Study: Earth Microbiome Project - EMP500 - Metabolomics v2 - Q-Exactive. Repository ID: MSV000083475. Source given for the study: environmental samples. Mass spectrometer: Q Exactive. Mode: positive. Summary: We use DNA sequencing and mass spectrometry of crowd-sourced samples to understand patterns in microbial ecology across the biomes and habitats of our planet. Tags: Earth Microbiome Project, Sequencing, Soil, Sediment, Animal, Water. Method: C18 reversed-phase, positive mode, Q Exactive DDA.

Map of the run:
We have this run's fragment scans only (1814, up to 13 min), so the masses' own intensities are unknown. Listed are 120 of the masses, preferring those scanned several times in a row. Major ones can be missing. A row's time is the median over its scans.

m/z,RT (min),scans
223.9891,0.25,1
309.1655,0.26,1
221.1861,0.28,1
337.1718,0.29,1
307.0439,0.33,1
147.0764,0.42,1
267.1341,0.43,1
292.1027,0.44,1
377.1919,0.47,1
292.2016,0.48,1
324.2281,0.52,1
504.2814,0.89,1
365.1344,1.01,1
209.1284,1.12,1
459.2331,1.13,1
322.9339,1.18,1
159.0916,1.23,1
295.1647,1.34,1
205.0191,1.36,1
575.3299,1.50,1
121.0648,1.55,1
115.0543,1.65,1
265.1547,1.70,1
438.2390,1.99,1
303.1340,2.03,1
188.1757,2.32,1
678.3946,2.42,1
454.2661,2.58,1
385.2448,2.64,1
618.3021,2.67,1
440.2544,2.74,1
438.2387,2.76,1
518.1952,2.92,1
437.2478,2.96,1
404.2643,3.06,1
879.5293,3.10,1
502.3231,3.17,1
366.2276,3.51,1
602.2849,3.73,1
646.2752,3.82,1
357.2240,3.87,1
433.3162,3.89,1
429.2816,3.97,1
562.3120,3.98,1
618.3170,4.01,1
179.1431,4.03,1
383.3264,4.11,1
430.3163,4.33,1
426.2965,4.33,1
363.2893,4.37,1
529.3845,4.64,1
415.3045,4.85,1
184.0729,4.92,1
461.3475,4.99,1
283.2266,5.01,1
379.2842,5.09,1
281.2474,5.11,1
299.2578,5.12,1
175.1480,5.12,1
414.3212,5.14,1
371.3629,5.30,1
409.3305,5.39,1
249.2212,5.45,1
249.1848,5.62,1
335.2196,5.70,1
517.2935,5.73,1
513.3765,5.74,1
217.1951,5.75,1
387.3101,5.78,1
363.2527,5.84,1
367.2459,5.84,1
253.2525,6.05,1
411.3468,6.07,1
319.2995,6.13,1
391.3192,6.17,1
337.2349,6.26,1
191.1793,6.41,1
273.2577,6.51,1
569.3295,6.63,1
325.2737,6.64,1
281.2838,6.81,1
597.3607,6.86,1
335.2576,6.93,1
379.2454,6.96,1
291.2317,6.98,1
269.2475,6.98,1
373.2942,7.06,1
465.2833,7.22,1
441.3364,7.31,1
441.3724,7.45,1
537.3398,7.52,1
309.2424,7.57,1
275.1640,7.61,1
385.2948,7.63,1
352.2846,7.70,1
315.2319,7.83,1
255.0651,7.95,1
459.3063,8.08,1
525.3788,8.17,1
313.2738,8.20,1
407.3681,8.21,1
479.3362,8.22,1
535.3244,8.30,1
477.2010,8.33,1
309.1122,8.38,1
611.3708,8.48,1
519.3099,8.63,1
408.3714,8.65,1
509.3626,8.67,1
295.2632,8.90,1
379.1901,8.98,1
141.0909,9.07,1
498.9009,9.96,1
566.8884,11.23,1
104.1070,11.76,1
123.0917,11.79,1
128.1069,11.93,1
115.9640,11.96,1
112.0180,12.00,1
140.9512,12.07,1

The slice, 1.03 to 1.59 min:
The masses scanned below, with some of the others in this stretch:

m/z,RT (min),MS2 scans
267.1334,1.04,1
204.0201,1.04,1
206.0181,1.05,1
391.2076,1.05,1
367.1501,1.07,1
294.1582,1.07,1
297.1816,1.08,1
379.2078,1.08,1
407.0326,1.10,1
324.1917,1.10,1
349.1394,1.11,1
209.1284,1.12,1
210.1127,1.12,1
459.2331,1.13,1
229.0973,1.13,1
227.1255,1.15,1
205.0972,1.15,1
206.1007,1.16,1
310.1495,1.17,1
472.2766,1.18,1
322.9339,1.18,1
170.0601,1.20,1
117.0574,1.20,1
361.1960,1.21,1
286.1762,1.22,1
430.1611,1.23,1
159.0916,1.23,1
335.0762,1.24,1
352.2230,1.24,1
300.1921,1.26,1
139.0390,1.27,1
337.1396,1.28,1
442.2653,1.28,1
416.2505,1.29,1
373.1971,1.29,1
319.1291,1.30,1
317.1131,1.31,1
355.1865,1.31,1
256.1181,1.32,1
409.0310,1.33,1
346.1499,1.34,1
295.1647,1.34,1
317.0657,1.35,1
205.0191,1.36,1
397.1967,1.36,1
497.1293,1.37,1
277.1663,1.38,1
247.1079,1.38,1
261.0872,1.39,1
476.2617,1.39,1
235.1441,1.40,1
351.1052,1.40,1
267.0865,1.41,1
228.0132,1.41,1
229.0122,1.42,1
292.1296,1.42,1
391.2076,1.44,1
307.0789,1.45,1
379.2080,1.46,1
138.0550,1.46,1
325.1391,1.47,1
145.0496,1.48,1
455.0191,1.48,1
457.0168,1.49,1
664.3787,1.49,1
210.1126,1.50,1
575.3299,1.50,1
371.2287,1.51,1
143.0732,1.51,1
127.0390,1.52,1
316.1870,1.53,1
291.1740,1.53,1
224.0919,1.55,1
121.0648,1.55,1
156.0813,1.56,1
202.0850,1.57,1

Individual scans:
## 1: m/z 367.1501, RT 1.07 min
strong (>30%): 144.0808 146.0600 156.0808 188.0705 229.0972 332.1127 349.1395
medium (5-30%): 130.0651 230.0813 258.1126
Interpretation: Formula C17H22N2O7, ion [M+H]+. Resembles 1-beta-D-Glucopyranosyl-L-tryptophan (NC(Cc1cn(C2OC(CO)C(O)C(O)C2O)c2ccccc12)C(=O)O) but not peak for peak; possibly an isomer.
Annotated peaks:
- 130.0651 C9H8N+
- 144.0808 C10H10N+
- 146.0600 C9H8NO+
- 156.0808 C11H10N+
- 188.0705 C11H10NO2+
- 229.0972 C13H13N2O2+
- 230.0813 C13H12NO3+
- 258.1126 C15H16NO3+
- 332.1127 C17H18NO6+

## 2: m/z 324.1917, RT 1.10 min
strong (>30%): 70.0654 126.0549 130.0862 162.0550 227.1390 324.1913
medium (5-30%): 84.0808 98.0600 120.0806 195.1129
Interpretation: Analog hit: prolylprolyllysine | NCCCCC(NC(=O)C1CCCN1C(=O)C1CCCN1)C(=O)O | [M+H]+ | delta -17.0265 | -H3N. Ion formula C16H26N3O4+. The formula is firmer than the structure.
Annotated peaks:
- 70.0654 C4H8N+
- 84.0808 C5H10N+
- 98.0600 C5H8NO+
- 120.0806 C8H10N+
- 126.0549 C6H8NO2+
- 130.0862 C6H12NO2+
- 195.1129 C10H15N2O2+
- 227.1390 C11H19N2O3+
- 324.1913 C16H26N3O4+ precursor

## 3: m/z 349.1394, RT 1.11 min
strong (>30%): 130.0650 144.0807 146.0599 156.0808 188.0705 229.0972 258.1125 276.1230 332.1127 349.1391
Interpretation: Appears at about the same time as scan 1, and the two masses fit one molecule, C17H22N2O7, as [M+H]+ there and [M+H-H2O]+ here. The ion is then C17H21N2O6+.
Annotated peaks:
- 130.0650 C9H8N+
- 144.0807 C10H10N+
- 146.0599 C9H8NO+
- 156.0808 C11H10N+
- 188.0705 C11H10NO2+
- 229.0972 C13H13N2O2+
- 258.1125 C15H16NO3+
- 276.1230 C15H18NO4+
- 332.1127 C17H18NO6+
- 349.1391 C17H21N2O6+ precursor

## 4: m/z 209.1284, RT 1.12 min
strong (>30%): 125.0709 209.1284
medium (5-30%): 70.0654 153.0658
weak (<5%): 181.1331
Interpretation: Ion formula C11H17N2O2+; adduct and structure open. (p = 0.99).
Annotated peaks:
- 70.0654 C4H8N+
- 125.0709 C6H9N2O+
- 153.0658 C7H9N2O2+
- 209.1284 C11H17N2O2+ precursor

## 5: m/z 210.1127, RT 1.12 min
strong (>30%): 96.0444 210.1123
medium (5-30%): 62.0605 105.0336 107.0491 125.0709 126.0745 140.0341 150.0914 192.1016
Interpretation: Ion formula C11H16NO3+; adduct and structure open. (p = 0.99).
Annotated peaks:
- 62.0605 C2H8NO+
- 96.0444 C5H6NO+
- 105.0336 C7H5O+
- 107.0491 C7H7O+
- 140.0341 C6H6NO3+
- 150.0914 C9H12NO+
- 192.1016 C11H14NO2+
- 210.1123 C11H16NO3+ precursor
Chance of each structure for C11H15NO3 [M+H]+:
- 5% NCCOC(=O)CCc1ccc(O)cc1 (in silico)
- 5% NCCOC(=O)CCc1ccccc1O
- 90% not listed

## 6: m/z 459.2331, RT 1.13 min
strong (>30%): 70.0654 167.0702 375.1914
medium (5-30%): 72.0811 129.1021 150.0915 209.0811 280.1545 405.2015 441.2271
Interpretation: Neutral losses: 3 H2O to 405.2015. Fragments with one fitting formula: 150.0915 C9H12NO+, 129.1021 C6H13N2O+, 72.0811 C4H10N+, 70.0654 C4H8N+. Often a marker: 70.0654 (proline immonium); isomers are possible. Candidate ion formulas, none certain: C21H35N2O9+, score 0.30. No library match.

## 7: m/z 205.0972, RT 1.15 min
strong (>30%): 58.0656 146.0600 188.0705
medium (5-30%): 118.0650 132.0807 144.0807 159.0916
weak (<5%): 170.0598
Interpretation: Putatively Tryptophan (C11H12N2O2, [M+H]+): NC(Cc1c[nH]c2ccccc12)C(=O)O The isomer O=C(O)CNCc1c[nH]c2ccccc12 fits about as well.
Annotated peaks:
- 118.0650 C8H8N+
- 132.0807 C9H10N+
- 144.0807 C10H10N+
- 146.0600 C9H8NO+
- 159.0916 C10H11N2+
- 170.0598 C11H8NO+
- 188.0705 C11H10NO2+

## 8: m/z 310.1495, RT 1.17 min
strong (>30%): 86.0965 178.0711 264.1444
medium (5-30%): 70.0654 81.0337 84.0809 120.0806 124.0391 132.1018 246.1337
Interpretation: Likely formula C12H23NO8 ([M+H]+, ion C12H24NO8+). (p = 0.97).
Annotated peaks:
- 70.0654 C4H8N+
- 81.0337 C5H5O+
- 84.0809 C5H10N+
- 86.0965 C5H12N+
- 120.0806 C8H10N+
- 124.0391 C6H6NO2+
- 132.1018 C6H14NO2+
- 178.0711 C6H12NO5+
- 246.1337 C11H20NO5+
- 264.1444 C11H22NO6+
Chance of each structure for C12H23NO8 [M+H]+:
- 16% CCC(C)C(NC(=O)C(O)C(O)C(O)C(O)CO)C(=O)O (in silico)
- 12% CC(C)CC(NC(=O)C(O)C(O)C(O)C(O)CO)C(=O)O
- 72% not listed

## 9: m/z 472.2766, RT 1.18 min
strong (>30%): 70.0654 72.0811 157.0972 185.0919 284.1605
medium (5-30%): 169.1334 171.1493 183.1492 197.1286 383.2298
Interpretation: Likely formula C21H37N5O7 ([M+H]+, ion C21H38N5O7+). (p = 0.96).
Annotated peaks:
- 70.0654 C4H8N+
- 72.0811 C4H10N+
- 157.0972 C7H13N2O2+
- 169.1334 C9H17N2O+
- 171.1493 C9H19N2O+
- 183.1492 C10H19N2O+
- 185.0919 C8H13N2O3+
- 197.1286 C10H17N2O2+
- 284.1605 C13H22N3O4+
- 383.2298 C18H31N4O5+
Chance of each structure for C21H37N5O7 [M+H]+:
- 17% CC(NC(=O)C(NC(=O)C(NC(=O)C1CCCN1C(=O)C(N)CO)C(C)C)C(C)C)C(=O)O (in silico)
- 83% not listed

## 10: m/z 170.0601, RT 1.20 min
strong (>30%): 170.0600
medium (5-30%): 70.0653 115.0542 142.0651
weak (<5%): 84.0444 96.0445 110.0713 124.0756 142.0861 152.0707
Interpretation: Ion formula C11H8NO+; adduct and structure open. (p = 1.00).
Annotated peaks:
- 115.0542 C9H7+
- 142.0651 C10H8N+
- 170.0600 C11H8NO+ precursor

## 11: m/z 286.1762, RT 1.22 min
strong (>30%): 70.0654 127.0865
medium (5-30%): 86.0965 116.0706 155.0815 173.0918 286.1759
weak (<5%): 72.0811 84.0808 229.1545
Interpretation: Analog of diprotin A (CCC(C)C(N)C(=O)N1CCCC1C(=O)NC(C(=O)O)C(C)CC); mass difference -56.0626, -C4H8. That gives C13H23N3O4 ([M+H]+). The scaffold is a hypothesis.
Annotated peaks:
- 70.0654 C4H8N+
- 72.0811 C4H10N+
- 84.0808 C5H10N+
- 86.0965 C5H12N+
- 116.0706 C5H10NO2+
- 127.0865 C6H11N2O+
- 155.0815 C7H11N2O2+
- 173.0918 C7H13N2O3+
- 229.1545 C11H21N2O3+
- 286.1759 C13H24N3O4+ precursor

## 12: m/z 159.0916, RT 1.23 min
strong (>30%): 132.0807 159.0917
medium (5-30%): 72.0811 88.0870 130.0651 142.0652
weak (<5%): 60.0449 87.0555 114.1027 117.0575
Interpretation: Likely formula C10H10N2 ([M+H]+, ion C10H11N2+). (p = 0.77).
Annotated peaks:
- 130.0651 C9H8N+
- 132.0807 C9H10N+
- 142.0652 C10H8N+
- 159.0917 C10H11N2+ precursor
Chance of each structure for C10H10N2 [M+H]+:
- 14% 1,2,3,4-tetrahydropyrrolo[2,3-b]indole, c1ccc2c3c([nH]c2c1)NCC3
- 86% not listed

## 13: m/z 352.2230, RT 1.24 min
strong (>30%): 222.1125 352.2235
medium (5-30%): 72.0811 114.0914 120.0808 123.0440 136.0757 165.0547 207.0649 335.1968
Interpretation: Likely formula C18H29N3O4 ([M+H]+, ion C18H30N3O4+). (p = 0.94).
Annotated peaks:
- 72.0811 C4H10N+
- 114.0914 C6H12NO+
- 120.0808 C8H10N+
- 123.0440 C7H7O2+
- 136.0757 C8H10NO+
- 165.0547 C9H9O3+
- 207.0649 C11H11O4+
- 222.1125 C12H16NO3+
- 335.1968 C18H27N2O4+
- 352.2235 C18H30N3O4+ precursor
Chance of each structure for C18H29N3O4 [M+H]+:
- 8% COc1cc(C=CC(=O)NCCCCNCCCN)cc(OC)c1O
- 5% COc1cc(C=CC(=O)NCCCNCCCCN)cc(OC)c1O (in silico)
- 4% CC(=O)NCCCCNCCCNC(=O)CCc1ccc(O)c(O)c1 (in silico)
- 83% not listed

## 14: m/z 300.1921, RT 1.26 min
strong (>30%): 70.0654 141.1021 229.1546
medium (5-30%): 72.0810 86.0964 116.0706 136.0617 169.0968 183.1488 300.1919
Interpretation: Ion formula C14H26N3O4+; adduct and structure open. (p = 1.00).
Annotated peaks:
- 70.0654 C4H8N+
- 72.0810 C4H10N+
- 86.0964 C5H12N+
- 116.0706 C5H10NO2+
- 141.1021 C7H13N2O+
- 169.0968 C8H13N2O2+
- 183.1488 C10H19N2O+
- 229.1546 C11H21N2O3+
- 300.1919 C14H26N3O4+ precursor

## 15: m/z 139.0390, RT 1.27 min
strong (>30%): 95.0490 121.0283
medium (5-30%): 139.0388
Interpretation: Likely formula C7H6O3 ([M+H]+, ion C7H7O3+). (p = 0.98).
Annotated peaks:
- 95.0490 C6H7O+
- 121.0283 C7H5O2+
- 139.0388 C7H7O3+ precursor
Chance of each structure for C7H6O3 [M+H]+:
- 36% 4-Hydroxybenzoic acid, O=C(O)c1ccc(O)cc1
- 12% 3-hydroxybenzoic acid, O=C(O)c1cccc(O)c1
- 3% Salicylic acid, O=C(O)c1ccccc1O
- 49% not listed

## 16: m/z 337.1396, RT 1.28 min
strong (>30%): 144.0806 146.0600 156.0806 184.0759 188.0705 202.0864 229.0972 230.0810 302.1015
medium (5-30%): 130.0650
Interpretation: Best formula C16H20N2O6 as [M+H]+; not identified further.
Annotated peaks:
- 130.0650 C9H8N+
- 144.0806 C10H10N+
- 146.0600 C9H8NO+
- 156.0806 C11H10N+
- 184.0759 C12H10NO+
- 188.0705 C11H10NO2+
- 202.0864 C12H12NO2+
- 229.0972 C13H13N2O2+
- 230.0810 C13H12NO3+
- 302.1015 C16H16NO5+

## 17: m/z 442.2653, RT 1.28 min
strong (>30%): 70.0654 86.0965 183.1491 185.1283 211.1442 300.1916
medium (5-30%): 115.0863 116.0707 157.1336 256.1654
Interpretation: Likely formula C20H35N5O6 ([M+H]+, ion C20H36N5O6+). (p = 0.90).
Annotated peaks:
- 70.0654 C4H8N+
- 86.0965 C5H12N+
- 115.0863 C5H11N2O+
- 116.0707 C5H10NO2+
- 157.1336 C8H17N2O+
- 183.1491 C10H19N2O+
- 185.1283 C9H17N2O2+
- 211.1442 C11H19N2O2+
- 256.1654 C12H22N3O3+
- 300.1916 C14H26N3O4+

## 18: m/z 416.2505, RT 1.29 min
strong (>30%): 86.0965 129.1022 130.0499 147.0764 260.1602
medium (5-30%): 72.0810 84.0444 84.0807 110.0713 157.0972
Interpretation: Likely formula C18H33N5O6 ([M+H]+, ion C18H34N5O6+). (p = 0.98).
Annotated peaks:
- 72.0810 C4H10N+
- 84.0444 C4H6NO+
- 84.0807 C5H10N+
- 86.0965 C5H12N+
- 110.0713 C5H8N3+
- 129.1022 C6H13N2O+
- 130.0499 C5H8NO3+
- 147.0764 C5H11N2O3+
- 157.0972 C7H13N2O2+
- 260.1602 C11H22N3O4+

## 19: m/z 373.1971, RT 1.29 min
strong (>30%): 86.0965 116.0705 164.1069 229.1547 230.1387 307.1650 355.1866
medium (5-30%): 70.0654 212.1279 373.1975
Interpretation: Ion formula C17H29N2O7+; adduct and structure open. (p = 0.99). Likely class: Carboxylic acids and derivatives.
Annotated peaks:
- 70.0654 C4H8N+
- 86.0965 C5H12N+
- 116.0705 C5H10NO2+
- 164.1069 C10H14NO+
- 212.1279 C11H18NO3+
- 229.1547 C11H21N2O3+
- 230.1387 C11H20NO4+
- 307.1650 C16H23N2O4+
- 355.1866 C17H27N2O6+
- 373.1975 C17H29N2O7+ precursor

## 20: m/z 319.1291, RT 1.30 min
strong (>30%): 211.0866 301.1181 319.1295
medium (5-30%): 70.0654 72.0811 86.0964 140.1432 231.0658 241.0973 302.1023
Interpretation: Elutes with scan 16, and together they fit one molecule, C16H20N2O6, as [M+H]+ there and [M+H-H2O]+ here. So this ion is probably C16H19N2O5+.
Annotated peaks:
- 70.0654 C4H8N+
- 72.0811 C4H10N+
- 86.0964 C5H12N+
- 211.0866 C13H11N2O+
- 231.0658 C13H11O4+
- 241.0973 C14H13N2O2+
- 301.1181 C16H17N2O4+
- 302.1023 C16H16NO5+
- 319.1295 C16H19N2O5+ precursor

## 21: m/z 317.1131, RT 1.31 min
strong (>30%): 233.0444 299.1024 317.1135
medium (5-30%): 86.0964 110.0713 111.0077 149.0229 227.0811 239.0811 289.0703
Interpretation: Best ion formula, uncertain: C16H17N2O5+. (p = 0.58).
Annotated peaks:
- 111.0077 C5H3O3+
- 149.0229 C8H5O3+
- 227.0811 C13H11N2O2+
- 233.0444 C12H9O5+
- 239.0811 C14H11N2O2+
- 299.1024 C16H15N2O4+
- 317.1135 C16H17N2O5+ precursor

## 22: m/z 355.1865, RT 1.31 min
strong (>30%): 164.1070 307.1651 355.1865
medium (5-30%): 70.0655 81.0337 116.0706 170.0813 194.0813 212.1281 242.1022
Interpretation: Ion formula C17H27N2O6+; adduct and structure open. (p = 0.91).
Annotated peaks:
- 70.0655 C4H8N+
- 81.0337 C5H5O+
- 116.0706 C5H10NO2+
- 164.1070 C10H14NO+
- 170.0813 C8H12NO3+
- 194.0813 C10H12NO3+
- 212.1281 C11H18NO3+
- 242.1022 C11H16NO5+
- 307.1651 C16H23N2O4+
- 355.1865 C17H27N2O6+ precursor

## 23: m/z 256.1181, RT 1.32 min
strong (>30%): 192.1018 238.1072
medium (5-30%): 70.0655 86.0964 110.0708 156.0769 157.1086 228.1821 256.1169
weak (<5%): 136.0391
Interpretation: Likely formula C12H17NO5 ([M+H]+, ion C12H18NO5+). (p = 0.95).
Annotated peaks:
- 70.0655 C4H8N+
- 86.0964 C5H12N+
- 136.0391 C7H6NO2+
- 192.1018 C11H14NO2+
- 238.1072 C12H16NO4+
- 256.1169 C12H18NO5+ precursor

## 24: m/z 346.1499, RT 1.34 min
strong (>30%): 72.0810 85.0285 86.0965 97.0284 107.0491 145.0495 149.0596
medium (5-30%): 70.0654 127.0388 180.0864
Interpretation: Ion formula C15H24NO8+; adduct and structure open. (p = 1.00). Likely class: Organooxygen compounds.
Annotated peaks:
- 85.0285 C4H5O2+
- 97.0284 C5H5O2+
- 107.0491 C7H7O+
- 127.0388 C6H7O3+
- 145.0495 C6H9O4+
- 149.0596 C9H9O2+
- 180.0864 C6H14NO5+

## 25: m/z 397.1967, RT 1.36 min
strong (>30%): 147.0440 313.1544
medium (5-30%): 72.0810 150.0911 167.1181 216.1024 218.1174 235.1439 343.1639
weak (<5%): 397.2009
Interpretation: Likely formula C19H28N2O7 ([M+H]+, ion C19H29N2O7+). (p = 0.94).
Annotated peaks:
- 72.0810 C4H10N+
- 147.0440 C9H7O2+
- 150.0911 C9H12NO+
- 167.1181 C9H15N2O+
- 216.1024 C13H14NO2+
- 218.1174 C13H16NO2+
- 235.1439 C13H19N2O2+
- 313.1544 C18H21N2O3+
- 397.2009 C19H29N2O7+ precursor
Chance of each structure for C19H28N2O7 [M+H]+:
- 22% O=C(C=Cc1ccc(O)cc1)NCCCCNCC(=O)C(O)C(O)C(O)CO (in silico)
- 78% not listed

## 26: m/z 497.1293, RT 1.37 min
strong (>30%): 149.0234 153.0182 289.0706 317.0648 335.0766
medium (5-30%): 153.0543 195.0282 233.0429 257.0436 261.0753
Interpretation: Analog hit: Taxifolin 7-glucoside | O=C1c2c(O)cc(OC3OC(CO)C(O)C(O)C3O)cc2OC(c2ccc(O)c(O)c2)C1O | [M+H]+ | delta +30.0106 | +CH2O. Ion C22H25O13+, neutral C22H24O13. The formula is firmer than the structure.
Annotated peaks:
- 149.0234 C8H5O3+
- 153.0182 C7H5O4+
- 153.0543 C8H9O3+
- 195.0282 C9H7O5+
- 261.0753 C14H13O5+
- 289.0706 C15H13O6+
- 317.0648 C16H13O7+
- 335.0766 C16H15O8+

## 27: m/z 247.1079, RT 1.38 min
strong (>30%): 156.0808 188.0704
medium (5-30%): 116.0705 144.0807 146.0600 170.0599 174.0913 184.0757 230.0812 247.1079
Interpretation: Likely formula C13H14N2O3 ([M+H]+, ion C13H15N2O3+). (p = 0.93).
Annotated peaks:
- 116.0705 C5H10NO2+
- 144.0807 C10H10N+
- 146.0600 C9H8NO+
- 156.0808 C11H10N+
- 170.0599 C11H8NO+
- 174.0913 C11H12NO+
- 184.0757 C12H10NO+
- 188.0704 C11H10NO2+
- 230.0812 C13H12NO3+
- 247.1079 C13H15N2O3+ precursor
Chance of each structure for C13H14N2O3 [M+H]+:
- 43% O=C(O)C1Cc2c([nH]c3ccccc23)C(CO)N1
- 4% 2-amino-5-(1H-indol-3-yl)-4-oxopentanoic acid, NC(CC(=O)Cc1c[nH]c2ccccc12)C(=O)O
- 53% not listed

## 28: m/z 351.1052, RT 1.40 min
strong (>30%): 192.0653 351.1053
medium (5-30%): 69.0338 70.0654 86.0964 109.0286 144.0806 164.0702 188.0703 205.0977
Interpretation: Fragments with one fitting formula: 144.0806 C10H10N+, 109.0286 C6H5O2+, 86.0964 C5H12N+, 70.0654 C4H8N+, 69.0338 C4H5O+. Often a marker: 86.0964 (leucine or isoleucine immonium), 70.0654 (proline immonium); isomers are possible. No formula scored well. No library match.

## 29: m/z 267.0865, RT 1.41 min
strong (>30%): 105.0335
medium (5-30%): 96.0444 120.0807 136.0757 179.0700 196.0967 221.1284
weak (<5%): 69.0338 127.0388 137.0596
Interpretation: Neutral losses: C6H10O5 to 105.0335. Candidate ion formulas, none certain: C13H15O6+, score 0.56. Under C13H15O6+: fragments: 179.0700 C10H11O3+, 137.0596 C8H9O2+, 127.0388 C6H7O3+, 105.0335 C7H5O+, 69.0338 C4H5O+. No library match.

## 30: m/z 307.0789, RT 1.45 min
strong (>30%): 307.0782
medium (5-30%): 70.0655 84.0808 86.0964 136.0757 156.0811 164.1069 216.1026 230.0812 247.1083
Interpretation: Fragments with one fitting formula: 156.0811 C11H10N+, 136.0757 C8H10NO+, 86.0964 C5H12N+, 84.0808 C5H10N+, 70.0655 C4H8N+. Often a marker: 136.0757 (tyrosine immonium), 84.0808 (lysine or pipecolate immonium), 70.0655 (proline immonium); isomers are possible. No formula scored well. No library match.

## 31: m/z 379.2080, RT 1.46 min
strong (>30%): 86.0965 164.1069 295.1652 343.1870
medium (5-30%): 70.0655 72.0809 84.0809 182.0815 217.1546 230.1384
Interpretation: Best ion formula, uncertain: C16H31N2O8+. (p = 0.70).
Annotated peaks:
- 70.0655 C4H8N+
- 72.0809 C4H10N+
- 84.0809 C5H10N+
- 86.0965 C5H12N+
- 164.1069 C10H14NO+
- 182.0815 C9H12NO3+
- 217.1546 C10H21N2O3+
- 230.1384 C11H20NO4+
- 295.1652 C15H23N2O4+
- 343.1870 C16H27N2O6+

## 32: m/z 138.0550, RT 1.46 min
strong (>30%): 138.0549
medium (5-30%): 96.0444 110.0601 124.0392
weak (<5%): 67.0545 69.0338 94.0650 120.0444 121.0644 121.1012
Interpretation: Ion formula C7H8NO2+; adduct and structure open. (p = 1.00).
Annotated peaks:
- 67.0545 C5H7+
- 69.0338 C4H5O+
- 94.0650 C6H8N+
- 96.0444 C5H6NO+
- 110.0601 C6H8NO+
- 124.0392 C6H6NO2+
- 138.0549 C7H8NO2+ precursor

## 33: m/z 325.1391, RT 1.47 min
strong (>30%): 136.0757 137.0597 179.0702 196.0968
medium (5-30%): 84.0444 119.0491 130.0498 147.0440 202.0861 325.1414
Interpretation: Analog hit: Glutamyltyrosine | NC(CCC(=O)NC(Cc1ccc(O)cc1)C(=O)O)C(=O)O | [M+H]+ | delta +14.0157 | +CH2. That gives C15H20N2O6 ([M+H]+). Probably one more CH2 (methylated form or homolog); the site is not known. The link is tentative.
Annotated peaks:
- 84.0444 C4H6NO+
- 119.0491 C8H7O+
- 130.0498 C5H8NO3+
- 136.0757 C8H10NO+
- 137.0597 C8H9O2+
- 147.0440 C9H7O2+
- 179.0702 C10H11O3+
- 196.0968 C10H14NO3+
- 202.0861 C12H12NO2+
- 325.1414 C15H21N2O6+ precursor

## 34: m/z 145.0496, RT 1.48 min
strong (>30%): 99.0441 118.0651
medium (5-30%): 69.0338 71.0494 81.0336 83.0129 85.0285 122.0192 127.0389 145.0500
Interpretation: Ion formula C6H9O4+; adduct and structure open. (p = 1.00).
Annotated peaks:
- 69.0338 C4H5O+
- 71.0494 C4H7O+
- 81.0336 C5H5O+
- 83.0129 C4H3O2+
- 85.0285 C4H5O2+
- 99.0441 C5H7O2+
- 127.0389 C6H7O3+
- 145.0500 C6H9O4+ precursor

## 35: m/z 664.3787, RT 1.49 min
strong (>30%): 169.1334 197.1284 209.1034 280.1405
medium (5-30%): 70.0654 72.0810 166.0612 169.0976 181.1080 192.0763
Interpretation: Fragments with one fitting formula: 169.1334 C9H17N2O+, 169.0976 C8H13N2O2+, 72.0810 C4H10N+, 70.0654 C4H8N+. Often a marker: 70.0654 (proline immonium); isomers are possible. No formula scored well. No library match.

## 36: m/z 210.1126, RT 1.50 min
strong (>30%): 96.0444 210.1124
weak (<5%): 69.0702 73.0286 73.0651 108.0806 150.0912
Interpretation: Best ion formula, uncertain: C11H16NO3+. (p = 0.58).
Annotated peaks:
- 69.0702 C5H9+
- 73.0286 C3H5O2+
- 73.0651 C4H9O+
- 96.0444 C5H6NO+
- 150.0912 C9H12NO+
- 210.1124 C11H16NO3+ precursor
Chance of each structure for C11H15NO3 [M+H]+:
- 11% 6-(4-oxo-1-pyridinyl)hexanoic acid, O=C(O)CCCCCn1ccc(=O)cc1
- 5% 6-pyridin-3-yloxyhexanoic acid, O=C(O)CCCCCOc1cccnc1
- 84% not listed

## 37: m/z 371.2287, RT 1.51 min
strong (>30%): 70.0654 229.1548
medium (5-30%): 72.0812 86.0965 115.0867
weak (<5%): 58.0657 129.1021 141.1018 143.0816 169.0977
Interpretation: Likely formula C17H30N4O5 ([M+H]+, ion C17H31N4O5+). (p = 0.99).
Annotated peaks:
- 58.0657 C3H8N+
- 70.0654 C4H8N+
- 72.0812 C4H10N+
- 86.0965 C5H12N+
- 115.0867 C5H11N2O+
- 141.1018 C7H13N2O+
- 169.0977 C8H13N2O2+
- 229.1548 C11H21N2O3+
Chance of each structure for C17H30N4O5 [M+H]+:
- 13% CCC(C)C(NC(=O)C1CCCN1C(=O)C(C)NC(=O)C(C)N)C(=O)O
- 4% CC(C)CC(NC(=O)C1CCCN1C(=O)C(C)NC(=O)C(C)N)C(=O)O
- 83% not listed

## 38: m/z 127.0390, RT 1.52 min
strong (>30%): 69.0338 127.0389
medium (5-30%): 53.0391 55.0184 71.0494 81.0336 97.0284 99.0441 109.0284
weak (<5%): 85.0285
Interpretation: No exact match. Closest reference: Monomethyl glutaric acid, COC(=O)CCCC(=O)O ([M+H-H2O]+ 129.0546), shifted by -2.0157 (-H2). Ion formula C6H7O3+. The scaffold is a hypothesis.
Annotated peaks:
- 53.0391 C4H5+
- 55.0184 C3H3O+
- 69.0338 C4H5O+
- 71.0494 C4H7O+
- 81.0336 C5H5O+
- 85.0285 C4H5O2+
- 97.0284 C5H5O2+
- 99.0441 C5H7O2+
- 109.0284 C6H5O2+
- 127.0389 C6H7O3+ precursor

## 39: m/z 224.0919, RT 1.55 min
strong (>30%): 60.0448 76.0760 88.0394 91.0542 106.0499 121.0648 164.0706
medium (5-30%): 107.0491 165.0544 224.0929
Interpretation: Ion formula C11H14NO4+; adduct and structure open. (p = 1.00).
Annotated peaks:
- 60.0448 C2H6NO+
- 76.0760 C3H10NO+
- 88.0394 C3H6NO2+
- 91.0542 C7H7+
- 106.0499 C3H8NO3+
- 107.0491 C7H7O+
- 121.0648 C8H9O+
- 164.0706 C9H10NO2+
- 165.0544 C9H9O3+
- 224.0929 C11H14NO4+ precursor

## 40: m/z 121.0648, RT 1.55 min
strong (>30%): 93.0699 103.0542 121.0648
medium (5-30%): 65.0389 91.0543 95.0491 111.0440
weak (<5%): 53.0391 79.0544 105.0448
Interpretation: Ion formula C8H9O+; adduct and structure open. Possibly formed in the source. (p = 1.00).
Annotated peaks:
- 53.0391 C4H5+
- 65.0389 C5H5+
- 79.0544 C6H7+
- 91.0543 C7H7+
- 93.0699 C7H9+
- 95.0491 C6H7O+
- 103.0542 C8H7+
- 121.0648 C8H9O+ precursor

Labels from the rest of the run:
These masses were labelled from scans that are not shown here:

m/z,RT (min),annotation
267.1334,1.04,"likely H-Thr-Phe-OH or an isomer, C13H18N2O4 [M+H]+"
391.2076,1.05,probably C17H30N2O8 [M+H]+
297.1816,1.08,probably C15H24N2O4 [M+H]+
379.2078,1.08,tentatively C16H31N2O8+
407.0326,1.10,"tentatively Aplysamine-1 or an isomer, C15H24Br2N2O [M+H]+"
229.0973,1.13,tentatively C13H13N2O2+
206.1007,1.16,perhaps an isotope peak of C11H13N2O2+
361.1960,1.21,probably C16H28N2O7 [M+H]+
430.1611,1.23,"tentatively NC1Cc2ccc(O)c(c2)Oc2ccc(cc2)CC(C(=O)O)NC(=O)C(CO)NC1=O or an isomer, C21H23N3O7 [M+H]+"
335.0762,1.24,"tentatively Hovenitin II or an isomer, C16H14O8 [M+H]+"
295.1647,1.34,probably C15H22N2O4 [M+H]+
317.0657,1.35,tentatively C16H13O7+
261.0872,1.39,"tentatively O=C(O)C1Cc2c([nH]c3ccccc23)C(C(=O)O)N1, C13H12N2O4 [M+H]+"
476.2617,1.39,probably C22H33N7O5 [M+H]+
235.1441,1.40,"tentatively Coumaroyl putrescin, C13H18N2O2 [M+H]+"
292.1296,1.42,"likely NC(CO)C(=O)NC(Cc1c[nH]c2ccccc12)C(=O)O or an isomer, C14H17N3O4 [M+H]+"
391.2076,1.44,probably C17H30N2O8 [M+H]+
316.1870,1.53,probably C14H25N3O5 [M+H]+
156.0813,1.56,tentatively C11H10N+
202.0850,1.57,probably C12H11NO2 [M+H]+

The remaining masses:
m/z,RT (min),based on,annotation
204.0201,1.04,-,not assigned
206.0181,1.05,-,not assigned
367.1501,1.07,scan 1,"tentatively 1-beta-D-Glucopyranosyl-L-tryptophan or an isomer, C17H22N2O7 [M+H]+"
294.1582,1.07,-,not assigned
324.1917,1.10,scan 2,C16H26N3O4+
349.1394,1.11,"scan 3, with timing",probably [M+H-H2O]+ of the molecule that gives 367.1501 (tentatively 1-beta-D-Glucopyranosyl-L-tryptophan or an isomer)
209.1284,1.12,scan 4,C11H17N2O2+
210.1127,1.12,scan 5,C11H16NO3+
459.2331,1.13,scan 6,not assigned
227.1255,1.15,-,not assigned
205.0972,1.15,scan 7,"putatively Tryptophan or an isomer, C11H12N2O2 [M+H]+"
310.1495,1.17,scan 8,probably C12H23NO8 [M+H]+
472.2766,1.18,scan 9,probably C21H37N5O7 [M+H]+
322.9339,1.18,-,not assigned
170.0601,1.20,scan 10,C11H8NO+
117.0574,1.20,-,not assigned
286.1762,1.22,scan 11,probably C13H23N3O4 [M+H]+
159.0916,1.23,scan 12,probably C10H10N2 [M+H]+
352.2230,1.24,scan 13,probably C18H29N3O4 [M+H]+
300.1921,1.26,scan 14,C14H26N3O4+
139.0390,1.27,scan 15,probably C7H6O3 [M+H]+
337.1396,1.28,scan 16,probably C16H20N2O6 [M+H]+
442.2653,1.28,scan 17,probably C20H35N5O6 [M+H]+
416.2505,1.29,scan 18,probably C18H33N5O6 [M+H]+
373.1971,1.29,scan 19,C17H29N2O7+
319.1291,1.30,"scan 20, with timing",probably [M+H-H2O]+ of the molecule that gives 337.1396 (C16H20N2O6)
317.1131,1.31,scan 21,tentatively C16H17N2O5+
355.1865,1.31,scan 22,C17H27N2O6+
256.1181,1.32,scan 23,probably C12H17NO5 [M+H]+
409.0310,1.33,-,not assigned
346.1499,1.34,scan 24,C15H24NO8+
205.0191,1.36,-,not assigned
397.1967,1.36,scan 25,probably C19H28N2O7 [M+H]+
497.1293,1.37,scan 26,probably C22H24O13 [M+H]+
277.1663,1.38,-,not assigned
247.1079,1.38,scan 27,probably C13H14N2O3 [M+H]+
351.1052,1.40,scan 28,not assigned
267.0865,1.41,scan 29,not assigned
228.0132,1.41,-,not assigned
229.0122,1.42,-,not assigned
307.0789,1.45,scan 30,not assigned
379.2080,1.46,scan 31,tentatively C16H31N2O8+
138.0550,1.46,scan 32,C7H8NO2+
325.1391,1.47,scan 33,probably C15H20N2O6 [M+H]+
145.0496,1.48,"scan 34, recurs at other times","C6H9O4+ (perhaps background, or a peak's tail)"
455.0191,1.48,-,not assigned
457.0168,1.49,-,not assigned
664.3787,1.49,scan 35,not assigned
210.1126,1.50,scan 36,tentatively C11H16NO3+
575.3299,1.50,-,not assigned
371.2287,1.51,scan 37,probably C17H30N4O5 [M+H]+
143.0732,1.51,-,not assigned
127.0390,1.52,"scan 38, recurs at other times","C6H7O3+ (perhaps background, or a peak's tail)"
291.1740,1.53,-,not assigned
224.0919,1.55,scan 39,C11H14NO4+
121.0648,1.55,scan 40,C8H9O+

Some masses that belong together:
- At 1.07 min, 2 masses probably come from one molecule, tentatively 1-beta-D-Glucopyranosyl-L-tryptophan or an isomer (C17H22N2O7): 367.1501 [M+H]+ and 349.1394 [M+H-H2O]+.
- At 1.28 min, 2 masses probably come from one molecule, C16H20N2O6: 337.1396 [M+H]+ and 319.1291 [M+H-H2O]+.